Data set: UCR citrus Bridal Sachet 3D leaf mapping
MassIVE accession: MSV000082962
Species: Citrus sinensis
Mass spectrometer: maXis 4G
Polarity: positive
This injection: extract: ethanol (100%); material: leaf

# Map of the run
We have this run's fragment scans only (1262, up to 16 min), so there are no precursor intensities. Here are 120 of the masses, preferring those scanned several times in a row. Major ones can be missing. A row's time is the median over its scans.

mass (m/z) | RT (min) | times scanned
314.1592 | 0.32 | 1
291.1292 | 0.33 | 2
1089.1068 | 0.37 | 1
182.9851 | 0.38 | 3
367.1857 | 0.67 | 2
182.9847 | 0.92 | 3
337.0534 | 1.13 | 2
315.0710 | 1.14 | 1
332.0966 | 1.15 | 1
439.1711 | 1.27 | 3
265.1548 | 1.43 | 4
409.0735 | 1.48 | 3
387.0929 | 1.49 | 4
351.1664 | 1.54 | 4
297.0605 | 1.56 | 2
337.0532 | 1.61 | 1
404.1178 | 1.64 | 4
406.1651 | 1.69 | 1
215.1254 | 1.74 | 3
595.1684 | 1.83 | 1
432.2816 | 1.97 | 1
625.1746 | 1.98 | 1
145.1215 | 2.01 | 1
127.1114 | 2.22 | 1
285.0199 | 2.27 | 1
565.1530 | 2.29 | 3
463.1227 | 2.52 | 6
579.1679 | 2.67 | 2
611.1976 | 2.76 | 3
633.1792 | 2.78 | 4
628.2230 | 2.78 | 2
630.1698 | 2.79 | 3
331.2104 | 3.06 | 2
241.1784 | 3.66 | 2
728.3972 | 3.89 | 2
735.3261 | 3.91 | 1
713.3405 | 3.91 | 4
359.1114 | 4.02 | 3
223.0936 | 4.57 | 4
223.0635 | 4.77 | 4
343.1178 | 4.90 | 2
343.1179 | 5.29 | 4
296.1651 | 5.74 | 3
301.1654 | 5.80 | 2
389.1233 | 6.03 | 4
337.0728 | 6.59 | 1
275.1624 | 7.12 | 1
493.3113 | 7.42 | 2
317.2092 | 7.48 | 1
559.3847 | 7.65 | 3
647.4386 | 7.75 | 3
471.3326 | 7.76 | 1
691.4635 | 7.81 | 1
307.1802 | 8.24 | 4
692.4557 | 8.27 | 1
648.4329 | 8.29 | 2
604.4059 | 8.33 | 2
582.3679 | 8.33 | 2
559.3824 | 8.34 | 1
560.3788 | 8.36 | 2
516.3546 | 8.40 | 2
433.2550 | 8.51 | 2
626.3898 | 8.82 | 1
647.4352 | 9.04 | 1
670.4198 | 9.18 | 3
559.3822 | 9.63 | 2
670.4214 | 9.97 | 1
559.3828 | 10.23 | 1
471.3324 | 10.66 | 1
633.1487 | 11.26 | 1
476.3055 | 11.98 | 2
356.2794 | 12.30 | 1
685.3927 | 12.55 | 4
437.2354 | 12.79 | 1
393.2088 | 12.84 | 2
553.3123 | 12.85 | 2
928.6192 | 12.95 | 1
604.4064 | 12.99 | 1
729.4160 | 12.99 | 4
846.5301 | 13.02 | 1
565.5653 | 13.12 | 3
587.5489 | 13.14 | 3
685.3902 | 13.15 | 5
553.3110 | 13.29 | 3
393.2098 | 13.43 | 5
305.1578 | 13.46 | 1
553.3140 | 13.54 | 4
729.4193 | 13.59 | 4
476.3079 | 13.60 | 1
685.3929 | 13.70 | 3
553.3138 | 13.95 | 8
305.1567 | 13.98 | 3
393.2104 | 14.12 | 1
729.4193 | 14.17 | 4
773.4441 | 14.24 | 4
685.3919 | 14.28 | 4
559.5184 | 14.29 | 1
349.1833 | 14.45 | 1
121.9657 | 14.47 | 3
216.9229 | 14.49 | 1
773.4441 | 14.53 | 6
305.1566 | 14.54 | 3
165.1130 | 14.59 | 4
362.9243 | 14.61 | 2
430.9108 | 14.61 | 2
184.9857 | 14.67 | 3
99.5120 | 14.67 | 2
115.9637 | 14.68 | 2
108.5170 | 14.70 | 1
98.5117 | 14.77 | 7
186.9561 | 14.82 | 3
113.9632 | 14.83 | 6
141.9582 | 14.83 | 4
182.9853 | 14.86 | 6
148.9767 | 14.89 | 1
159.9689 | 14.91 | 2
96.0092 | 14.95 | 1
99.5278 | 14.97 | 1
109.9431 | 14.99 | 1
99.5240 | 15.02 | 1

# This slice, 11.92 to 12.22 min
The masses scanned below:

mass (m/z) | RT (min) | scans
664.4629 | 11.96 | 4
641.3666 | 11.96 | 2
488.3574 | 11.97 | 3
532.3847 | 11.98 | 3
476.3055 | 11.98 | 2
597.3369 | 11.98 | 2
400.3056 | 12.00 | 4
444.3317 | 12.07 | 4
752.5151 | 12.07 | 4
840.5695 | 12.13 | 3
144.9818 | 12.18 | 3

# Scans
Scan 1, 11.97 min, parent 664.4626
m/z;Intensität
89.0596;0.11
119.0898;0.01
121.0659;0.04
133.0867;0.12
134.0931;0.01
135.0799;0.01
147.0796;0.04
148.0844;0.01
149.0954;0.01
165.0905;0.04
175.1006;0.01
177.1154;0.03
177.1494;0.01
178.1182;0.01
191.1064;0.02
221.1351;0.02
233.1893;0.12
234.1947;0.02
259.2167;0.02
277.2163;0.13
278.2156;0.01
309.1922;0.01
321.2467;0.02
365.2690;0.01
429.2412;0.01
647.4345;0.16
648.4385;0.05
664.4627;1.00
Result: Tentatively Oxtoxynol-10, CC(C)(C)CC(C)(C)c1ccc(OCCOCCOCCOCCOCCOCCOCCOCCOCCOCCO)cc1 (C34H62O11, [M+NH4]+). Class: Benzene and substituted derivatives.
Peak assignments:
  m/z 89.0596 C4H9O2+
  m/z 133.0867 C6H13O3+
  m/z 135.0799 C9H11O+
  m/z 147.0796 C10H11O+
  m/z 149.0954 C10H13O+
  m/z 165.0905 C10H13O2+
  m/z 177.1494 C9H21O3+
  m/z 191.1064 C12H15O2+
  m/z 277.2163 C18H29O2+
  m/z 365.2690 C22H37O4+
  m/z 647.4345 C34H63O11+ (loss of NH3)
  m/z 664.4627 C34H66NO11+ precursor
Candidates for C34H62O11 [M+NH4]+, with the chance of each:
  Oxtoxynol-10, CC(C)(C)CC(C)(C)c1ccc(OCCOCCOCCOCCOCCOCCOCCOCCOCCOCCO)cc1, p=0.58
  CCCCCCCCc1ccc(OCCOCCOCCOCCOCCOCCOCCOCCOCCOCCO)cc1, p=0.10
  CCCCCC(C)(C)c1ccc(OCCOCCOCCOCCOCCOCCOCCOCCOCCOCCO)cc1, p=0.04
  not listed, p=0.28

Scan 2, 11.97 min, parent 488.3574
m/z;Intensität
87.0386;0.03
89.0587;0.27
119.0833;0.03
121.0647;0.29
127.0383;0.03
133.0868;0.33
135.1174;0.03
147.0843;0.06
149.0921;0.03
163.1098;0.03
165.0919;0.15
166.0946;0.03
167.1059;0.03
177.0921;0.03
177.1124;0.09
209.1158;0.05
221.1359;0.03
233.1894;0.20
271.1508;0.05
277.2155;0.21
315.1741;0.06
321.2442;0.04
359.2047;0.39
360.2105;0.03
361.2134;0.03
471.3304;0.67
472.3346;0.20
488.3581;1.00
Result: [M+NH4]+ of C26H46O7, probably CC(C)(C)CC(C)(C)c1ccc(OCCOCCOCCOCCOCCOCCO)cc1.
Peak assignments:
  m/z 121.0647 C8H9O+
  m/z 127.0383 C6H7O3+
  m/z 165.0919 C10H13O2+
  m/z 167.1059 C10H15O2+
  m/z 177.0921 C11H13O2+
  m/z 209.1158 C12H17O3+
  m/z 271.1508 C14H23O5+
  m/z 359.2047 C18H31O7+ (piece *c1ccc(OCCOCCOCCOCCOCCOCCO)cc1)
  m/z 471.3304 C26H47O7+ (loss of NH3)
  m/z 488.3581 C26H50NO7+ precursor
Candidates for C26H46O7 [M+NH4]+, with the chance of each:
  CC(C)(C)CC(C)(C)c1ccc(OCCOCCOCCOCCOCCOCCO)cc1, p=0.75
  not listed, p=0.25

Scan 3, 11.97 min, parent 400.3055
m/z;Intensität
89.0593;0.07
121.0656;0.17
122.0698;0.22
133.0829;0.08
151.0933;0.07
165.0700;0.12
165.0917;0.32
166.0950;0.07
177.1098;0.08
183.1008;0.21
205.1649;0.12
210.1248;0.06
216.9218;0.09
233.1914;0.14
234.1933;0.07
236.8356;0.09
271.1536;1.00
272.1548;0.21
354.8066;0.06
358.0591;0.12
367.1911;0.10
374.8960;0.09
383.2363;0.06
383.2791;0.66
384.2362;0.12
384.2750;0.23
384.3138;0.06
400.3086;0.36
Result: Best ion formula, uncertain: C22H42NO5+.
Peak assignments:
  m/z 121.0656 C8H9O+
  m/z 165.0700 C13H9+
  m/z 165.0917 C10H13O2+
  m/z 183.1008 C10H15O3+
  m/z 271.1536 C14H23O5+
  m/z 383.2791 C22H39O5+ (loss of NH3)
  m/z 384.2750 C21H38NO5+ (loss of CH4)
  m/z 400.3086 C22H42NO5+ precursor

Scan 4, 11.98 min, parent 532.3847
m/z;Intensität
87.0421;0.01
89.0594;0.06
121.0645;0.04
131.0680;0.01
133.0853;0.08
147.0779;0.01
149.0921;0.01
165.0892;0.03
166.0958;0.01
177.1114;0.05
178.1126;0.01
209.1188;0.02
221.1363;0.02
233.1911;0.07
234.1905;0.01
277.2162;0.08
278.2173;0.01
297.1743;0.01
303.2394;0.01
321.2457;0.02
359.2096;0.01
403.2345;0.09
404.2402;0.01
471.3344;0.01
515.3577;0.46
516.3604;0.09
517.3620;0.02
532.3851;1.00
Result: [M+NH4]+ of C28H50O8, probably CC(C)(C)CC(C)(C)c1ccc(OCCOCCOCCOCCOCCOCCOCCO)cc1.
Peak assignments:
  m/z 121.0645 C8H9O+
  m/z 165.0892 C10H13O2+
  m/z 277.2162 C18H29O2+ (piece *CCOCCOc1ccc(C(C)(C)CC(C)(C)C)cc1)
  m/z 403.2345 C20H35O8+ (piece *c1ccc(OCCOCCOCCOCCOCCOCCOCCO)cc1)
  m/z 515.3577 C28H51O8+ (loss of NH3)
  m/z 532.3851 C28H54NO8+ precursor
Candidates for C28H50O8 [M+NH4]+, with the chance of each:
  CC(C)(C)CC(C)(C)c1ccc(OCCOCCOCCOCCOCCOCCOCCO)cc1, p=0.76
  CCCCCC(C)(C)c1ccc(OCCOCCOCCOCCOCCOCCOCCO)cc1, p=0.04
  not listed, p=0.20

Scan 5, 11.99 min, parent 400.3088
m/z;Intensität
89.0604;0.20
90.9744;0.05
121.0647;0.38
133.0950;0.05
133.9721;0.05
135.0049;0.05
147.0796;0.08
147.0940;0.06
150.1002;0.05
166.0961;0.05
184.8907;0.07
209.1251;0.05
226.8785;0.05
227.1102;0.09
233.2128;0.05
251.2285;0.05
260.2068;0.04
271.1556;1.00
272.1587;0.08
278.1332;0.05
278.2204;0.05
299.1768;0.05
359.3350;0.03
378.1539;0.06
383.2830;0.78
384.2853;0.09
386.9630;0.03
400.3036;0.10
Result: Best ion formula, uncertain: C22H42NO5+. A better scan would help confirm this.
Peak assignments:
  m/z 121.0647 C8H9O+
  m/z 147.0796 C10H11O+
  m/z 271.1556 C14H23O5+
  m/z 400.3036 C22H42NO5+ precursor

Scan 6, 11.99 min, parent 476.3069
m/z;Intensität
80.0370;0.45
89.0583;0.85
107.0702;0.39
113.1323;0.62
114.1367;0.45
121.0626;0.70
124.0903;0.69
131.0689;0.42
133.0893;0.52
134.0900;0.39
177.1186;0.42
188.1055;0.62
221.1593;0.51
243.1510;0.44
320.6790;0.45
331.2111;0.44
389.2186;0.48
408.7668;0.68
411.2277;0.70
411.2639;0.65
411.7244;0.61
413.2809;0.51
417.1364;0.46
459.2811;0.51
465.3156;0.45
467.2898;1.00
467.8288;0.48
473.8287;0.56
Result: Best ion formula, uncertain: C20H46NO11+. Some main peaks are unassigned, so the spectrum may be mixed.

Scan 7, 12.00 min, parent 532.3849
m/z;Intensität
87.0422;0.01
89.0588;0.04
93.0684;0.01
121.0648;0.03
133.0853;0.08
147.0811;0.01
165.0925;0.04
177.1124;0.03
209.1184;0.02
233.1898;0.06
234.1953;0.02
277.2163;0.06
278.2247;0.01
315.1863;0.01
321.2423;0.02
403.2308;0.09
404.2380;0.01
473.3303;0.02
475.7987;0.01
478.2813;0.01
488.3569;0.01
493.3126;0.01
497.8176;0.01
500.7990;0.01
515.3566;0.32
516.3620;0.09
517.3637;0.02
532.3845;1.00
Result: [M+NH4]+ of C28H50O8, probably CC(C)(C)CC(C)(C)c1ccc(OCCOCCOCCOCCOCCOCCOCCO)cc1. Class: Benzene and substituted derivatives.
Peak assignments:
  m/z 121.0648 C8H9O+
  m/z 277.2163 C18H29O2+ (piece *CCOCCOc1ccc(C(C)(C)CC(C)(C)C)cc1)
  m/z 403.2308 C20H35O8+ (piece *c1ccc(OCCOCCOCCOCCOCCOCCOCCO)cc1)
  m/z 515.3566 C28H51O8+ (loss of NH3)
  m/z 532.3845 C28H54NO8+ precursor
Candidates for C28H50O8 [M+NH4]+, with the chance of each:
  CC(C)(C)CC(C)(C)c1ccc(OCCOCCOCCOCCOCCOCCOCCO)cc1, p=0.76
  CCCCCC(C)(C)c1ccc(OCCOCCOCCOCCOCCOCCOCCO)cc1, p=0.04
  not listed, p=0.20

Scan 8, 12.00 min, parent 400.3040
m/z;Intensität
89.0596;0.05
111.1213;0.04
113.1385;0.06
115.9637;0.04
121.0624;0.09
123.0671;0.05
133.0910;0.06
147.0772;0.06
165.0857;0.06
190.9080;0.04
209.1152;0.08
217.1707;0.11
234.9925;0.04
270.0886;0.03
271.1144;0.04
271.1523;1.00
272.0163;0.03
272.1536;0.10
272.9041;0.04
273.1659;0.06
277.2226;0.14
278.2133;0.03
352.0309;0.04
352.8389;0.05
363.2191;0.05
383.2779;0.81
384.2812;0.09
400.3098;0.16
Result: The ion is C22H42NO5+. A better scan would help confirm this.
Peak assignments:
  m/z 209.1152 C12H17O3+
  m/z 271.1523 C14H23O5+
  m/z 383.2779 C22H39O5+ (loss of NH3)

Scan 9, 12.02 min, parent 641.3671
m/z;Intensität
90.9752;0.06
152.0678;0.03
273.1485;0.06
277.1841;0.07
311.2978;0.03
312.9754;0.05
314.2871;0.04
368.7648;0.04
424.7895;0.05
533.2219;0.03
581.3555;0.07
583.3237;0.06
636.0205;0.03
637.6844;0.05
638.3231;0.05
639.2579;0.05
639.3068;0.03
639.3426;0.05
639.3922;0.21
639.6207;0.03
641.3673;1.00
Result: Best ion formula, uncertain: C32H58KO10+. This ion alone may not settle the call.

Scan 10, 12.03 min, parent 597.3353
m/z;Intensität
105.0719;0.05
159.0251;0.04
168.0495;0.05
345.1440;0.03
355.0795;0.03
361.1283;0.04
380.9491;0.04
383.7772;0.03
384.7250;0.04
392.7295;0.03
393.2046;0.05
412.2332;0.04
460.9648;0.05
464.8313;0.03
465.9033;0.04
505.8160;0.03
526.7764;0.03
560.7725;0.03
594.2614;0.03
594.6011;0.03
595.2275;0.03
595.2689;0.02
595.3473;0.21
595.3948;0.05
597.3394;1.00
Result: The ion is C30H54KO9+. This ion alone may not settle the call.

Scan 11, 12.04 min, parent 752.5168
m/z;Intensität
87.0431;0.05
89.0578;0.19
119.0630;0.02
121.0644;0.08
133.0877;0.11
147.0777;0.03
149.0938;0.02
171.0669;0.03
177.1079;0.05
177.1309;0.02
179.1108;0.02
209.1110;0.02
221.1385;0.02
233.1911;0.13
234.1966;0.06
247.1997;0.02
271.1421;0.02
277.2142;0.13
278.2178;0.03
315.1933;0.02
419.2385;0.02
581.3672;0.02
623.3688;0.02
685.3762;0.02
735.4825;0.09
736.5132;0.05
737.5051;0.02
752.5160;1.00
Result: Best ion formula, uncertain: C38H74NO13+.
Peak assignments:
  m/z 87.0431 C4H7O2+
  m/z 121.0644 C8H9O+
  m/z 221.1385 C10H21O5+
  m/z 277.2142 C18H29O2+
  m/z 315.1933 C20H27O3+
  m/z 735.4825 C38H71O13+ (loss of NH3)
  m/z 752.5160 C38H74NO13+ precursor

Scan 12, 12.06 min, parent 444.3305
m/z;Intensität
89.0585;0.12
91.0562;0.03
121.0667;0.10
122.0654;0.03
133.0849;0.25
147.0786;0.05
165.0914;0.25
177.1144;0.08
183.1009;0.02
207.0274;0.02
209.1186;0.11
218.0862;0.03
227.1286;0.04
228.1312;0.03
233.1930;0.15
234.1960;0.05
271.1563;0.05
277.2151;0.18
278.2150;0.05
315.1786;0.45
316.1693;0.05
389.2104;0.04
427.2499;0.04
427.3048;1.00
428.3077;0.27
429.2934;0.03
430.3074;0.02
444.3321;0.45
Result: [M+NH4]+ of C24H42O6, probably CC(C)(C)CC(C)(C)c1ccc(OCCOCCOCCOCCOCCO)cc1. Class: Benzene and substituted derivatives.
Peak assignments:
  m/z 147.0786 C10H11O+
  m/z 165.0914 C10H13O2+
  m/z 315.1786 C16H27O6+ (piece *c1ccc(OCCOCCOCCOCCOCCO)cc1)
  m/z 427.3048 C24H43O6+ (loss of NH3)
  m/z 444.3321 C24H46NO6+ precursor
Candidates for C24H42O6 [M+NH4]+, with the chance of each:
  CC(C)(C)CC(C)(C)c1ccc(OCCOCCOCCOCCOCCO)cc1, p=0.73
  CCCCCC(C)(C)c1ccc(OCCOCCOCCOCCOCCO)cc1, p=0.05
  not listed, p=0.22

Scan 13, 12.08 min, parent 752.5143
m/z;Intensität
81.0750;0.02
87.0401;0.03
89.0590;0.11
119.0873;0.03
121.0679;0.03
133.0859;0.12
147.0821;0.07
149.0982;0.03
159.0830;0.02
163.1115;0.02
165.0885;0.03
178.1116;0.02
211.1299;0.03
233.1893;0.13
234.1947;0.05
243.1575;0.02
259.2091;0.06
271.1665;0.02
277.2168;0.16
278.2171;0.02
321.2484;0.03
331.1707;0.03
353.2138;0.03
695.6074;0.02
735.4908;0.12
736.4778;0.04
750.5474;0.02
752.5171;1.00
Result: Best ion formula, uncertain: C38H74NO13+.
Peak assignments:
  m/z 89.0590 C4H9O2+
  m/z 133.0859 C6H13O3+
  m/z 163.1115 C11H15O+
  m/z 243.1575 C13H23O4+
  m/z 271.1665 C18H23O2+
  m/z 277.2168 C18H29O2+
  m/z 353.2138 C16H33O8+
  m/z 735.4908 C38H71O13+ (loss of NH3)
  m/z 736.4778 C37H70NO13+ (loss of CH4)
  m/z 752.5171 C38H74NO13+ precursor
Candidates for C38H70O13 [M+NH4]+, with the chance of each:
  CCCCCCCCc1ccc(OCCOCCOCCOCCOCCOCCOCCOCCOCCOCCOCCOCCO)cc1, p=0.07
  CC(C)(C)CC(C)(C)c1ccc(OCCOCCOCCOCCOCCOCCOCCOCCOCCOCCOCCOCCO)cc1, p=0.05
  not listed, p=0.88

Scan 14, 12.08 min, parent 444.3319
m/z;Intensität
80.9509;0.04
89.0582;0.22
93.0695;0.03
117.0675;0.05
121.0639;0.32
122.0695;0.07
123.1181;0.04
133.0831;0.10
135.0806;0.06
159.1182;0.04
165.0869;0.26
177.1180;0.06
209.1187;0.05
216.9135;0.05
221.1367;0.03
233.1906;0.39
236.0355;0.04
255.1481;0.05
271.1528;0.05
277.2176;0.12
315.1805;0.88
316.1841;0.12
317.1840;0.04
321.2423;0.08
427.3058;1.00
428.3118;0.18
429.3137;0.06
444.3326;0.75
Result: Best ion formula, uncertain: C24H46NO6+.
Peak assignments:
  m/z 121.0639 C8H9O+
  m/z 135.0806 C9H11O+
  m/z 271.1528 C14H23O5+
  m/z 315.1805 C16H27O6+
  m/z 427.3058 C24H43O6+ (loss of NH3)
  m/z 444.3326 C24H46NO6+ precursor

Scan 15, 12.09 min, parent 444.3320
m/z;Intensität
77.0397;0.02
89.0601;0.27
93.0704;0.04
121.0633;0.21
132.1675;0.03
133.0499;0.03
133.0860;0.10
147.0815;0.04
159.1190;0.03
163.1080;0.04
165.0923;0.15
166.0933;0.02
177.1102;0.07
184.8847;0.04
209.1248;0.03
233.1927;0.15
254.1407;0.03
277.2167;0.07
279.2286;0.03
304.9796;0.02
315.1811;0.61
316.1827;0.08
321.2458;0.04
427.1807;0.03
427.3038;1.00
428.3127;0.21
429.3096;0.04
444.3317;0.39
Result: [M+NH4]+ of C24H42O6, probably CC(C)(C)CC(C)(C)c1ccc(OCCOCCOCCOCCOCCO)cc1. Class: Benzene and substituted derivatives.
Peak assignments:
  m/z 121.0633 C8H9O+
  m/z 315.1811 C16H27O6+ (piece *c1ccc(OCCOCCOCCOCCOCCO)cc1)
  m/z 427.3038 C24H43O6+ (loss of NH3)
  m/z 444.3317 C24H46NO6+ precursor
Candidates for C24H42O6 [M+NH4]+, with the chance of each:
  CC(C)(C)CC(C)(C)c1ccc(OCCOCCOCCOCCOCCO)cc1, p=0.73
  CCCCCC(C)(C)c1ccc(OCCOCCOCCOCCOCCO)cc1, p=0.05
  not listed, p=0.22

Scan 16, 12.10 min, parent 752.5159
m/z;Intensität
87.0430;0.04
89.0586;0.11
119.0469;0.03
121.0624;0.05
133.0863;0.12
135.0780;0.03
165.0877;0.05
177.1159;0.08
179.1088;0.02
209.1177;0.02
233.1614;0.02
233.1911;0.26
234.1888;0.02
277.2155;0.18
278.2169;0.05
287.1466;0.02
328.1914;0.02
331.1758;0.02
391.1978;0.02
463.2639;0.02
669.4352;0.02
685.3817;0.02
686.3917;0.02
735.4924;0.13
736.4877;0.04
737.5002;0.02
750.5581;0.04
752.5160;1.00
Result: Likely formula C38H70O13 ([M+NH4]+, ion C38H74NO13+).
Peak assignments:
  m/z 87.0430 C4H7O2+
  m/z 89.0586 C4H9O2+
  m/z 133.0863 C6H13O3+
  m/z 209.1177 C12H17O3+
  m/z 277.2155 C18H29O2+
  m/z 287.1466 C14H23O6+
  m/z 328.1914 C20H26NO3+
  m/z 331.1758 C16H27O7+
  m/z 669.4352 C33H65O13+ (loss of C5H9N)
  m/z 735.4924 C38H71O13+ (loss of NH3)
  m/z 736.4877 C37H70NO13+ (loss of CH4)
  m/z 752.5160 C38H74NO13+ precursor
Candidates for C38H70O13 [M+NH4]+, with the chance of each:
  CC(C)(C)CC(C)(C)c1ccc(OCCOCCOCCOCCOCCOCCOCCOCCOCCOCCOCCOCCO)cc1, p=0.51
  CCCCCCCCc1ccc(OCCOCCOCCOCCOCCOCCOCCOCCOCCOCCOCCOCCO)cc1, p=0.15
  not listed, p=0.34

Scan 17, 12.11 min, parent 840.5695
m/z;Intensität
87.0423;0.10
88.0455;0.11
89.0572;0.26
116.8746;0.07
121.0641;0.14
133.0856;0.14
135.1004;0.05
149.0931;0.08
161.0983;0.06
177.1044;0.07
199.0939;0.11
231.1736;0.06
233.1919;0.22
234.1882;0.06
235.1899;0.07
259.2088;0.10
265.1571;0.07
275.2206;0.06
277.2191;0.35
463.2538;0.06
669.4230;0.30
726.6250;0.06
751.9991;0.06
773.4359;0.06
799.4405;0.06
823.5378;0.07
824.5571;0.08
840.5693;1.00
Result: The ion is C42H82NO15+. A better scan would help confirm this.
Peak assignments:
  m/z 87.0423 C4H7O2+
  m/z 121.0641 C8H9O+
  m/z 133.0856 C6H13O3+
  m/z 135.1004 C6H15O3+
  m/z 199.0939 C10H15O4+
  m/z 231.1736 C16H23O+
  m/z 235.1899 C12H27O4+
  m/z 265.1571 C19H21O+
  m/z 275.2206 C15H31O4+
  m/z 463.2538 C22H39O10+
  m/z 823.5378 C42H79O15+ (loss of NH3)
  m/z 840.5693 C42H82NO15+ precursor

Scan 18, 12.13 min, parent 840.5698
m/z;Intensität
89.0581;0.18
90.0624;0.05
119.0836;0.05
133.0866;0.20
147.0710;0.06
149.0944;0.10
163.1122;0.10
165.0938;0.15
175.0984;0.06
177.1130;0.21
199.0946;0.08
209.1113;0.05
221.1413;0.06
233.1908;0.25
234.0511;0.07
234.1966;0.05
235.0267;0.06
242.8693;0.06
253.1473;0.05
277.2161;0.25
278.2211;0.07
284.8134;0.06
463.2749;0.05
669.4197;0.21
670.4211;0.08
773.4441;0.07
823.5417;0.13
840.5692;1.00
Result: The ion is C42H82NO15+. A better scan would help confirm this.
Peak assignments:
  m/z 89.0581 C4H9O2+
  m/z 119.0836 C9H11+
  m/z 133.0866 C6H13O3+
  m/z 149.0944 C10H13O+
  m/z 163.1122 C11H15O+
  m/z 177.1130 C8H17O4+
  m/z 199.0946 C10H15O4+
  m/z 277.2161 C18H29O2+
  m/z 823.5417 C42H79O15+ (loss of NH3)
  m/z 840.5692 C42H82NO15+ precursor

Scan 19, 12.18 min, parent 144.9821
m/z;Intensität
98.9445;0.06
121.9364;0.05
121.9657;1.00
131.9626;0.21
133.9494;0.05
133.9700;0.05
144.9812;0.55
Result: Likely inorganic or metal-containing ion.

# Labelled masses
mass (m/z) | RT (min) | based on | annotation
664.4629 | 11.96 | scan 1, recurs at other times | tentatively Oxtoxynol-10, C34H62O11 [M+NH4]+, usually a lab contaminant (perhaps background, or a peak's tail)
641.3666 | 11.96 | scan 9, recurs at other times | tentatively C32H58KO10+ (perhaps background, or a peak's tail)
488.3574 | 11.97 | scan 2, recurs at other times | likely CC(C)(C)CC(C)(C)c1ccc(OCCOCCOCCOCCOCCOCCO)cc1, C26H46O7 [M+NH4]+, usually a lab contaminant (perhaps background, or a peak's tail)
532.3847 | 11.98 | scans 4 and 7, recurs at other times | likely CC(C)(C)CC(C)(C)c1ccc(OCCOCCOCCOCCOCCOCCOCCO)cc1, C28H50O8 [M+NH4]+, usually a lab contaminant (perhaps background, or a peak's tail)
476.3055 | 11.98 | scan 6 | tentatively C20H46NO11+ (the spectrum may be mixed)
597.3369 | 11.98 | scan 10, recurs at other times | probably C30H54KO9+ (perhaps background, or a peak's tail)
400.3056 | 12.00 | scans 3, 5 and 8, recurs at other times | tentatively C22H42NO5+ (perhaps background, or a peak's tail)
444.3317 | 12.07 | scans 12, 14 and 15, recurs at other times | likely CC(C)(C)CC(C)(C)c1ccc(OCCOCCOCCOCCOCCO)cc1, C24H42O6 [M+NH4]+, usually a lab contaminant (perhaps background, or a peak's tail)
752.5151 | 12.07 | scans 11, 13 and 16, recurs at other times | probably C38H70O13 [M+NH4]+ (perhaps background, or a peak's tail)
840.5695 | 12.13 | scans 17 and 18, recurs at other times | probably C42H82NO15+ (perhaps background, or a peak's tail)
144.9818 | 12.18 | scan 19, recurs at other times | probably an inorganic or metal-containing ion (perhaps background, or a peak's tail)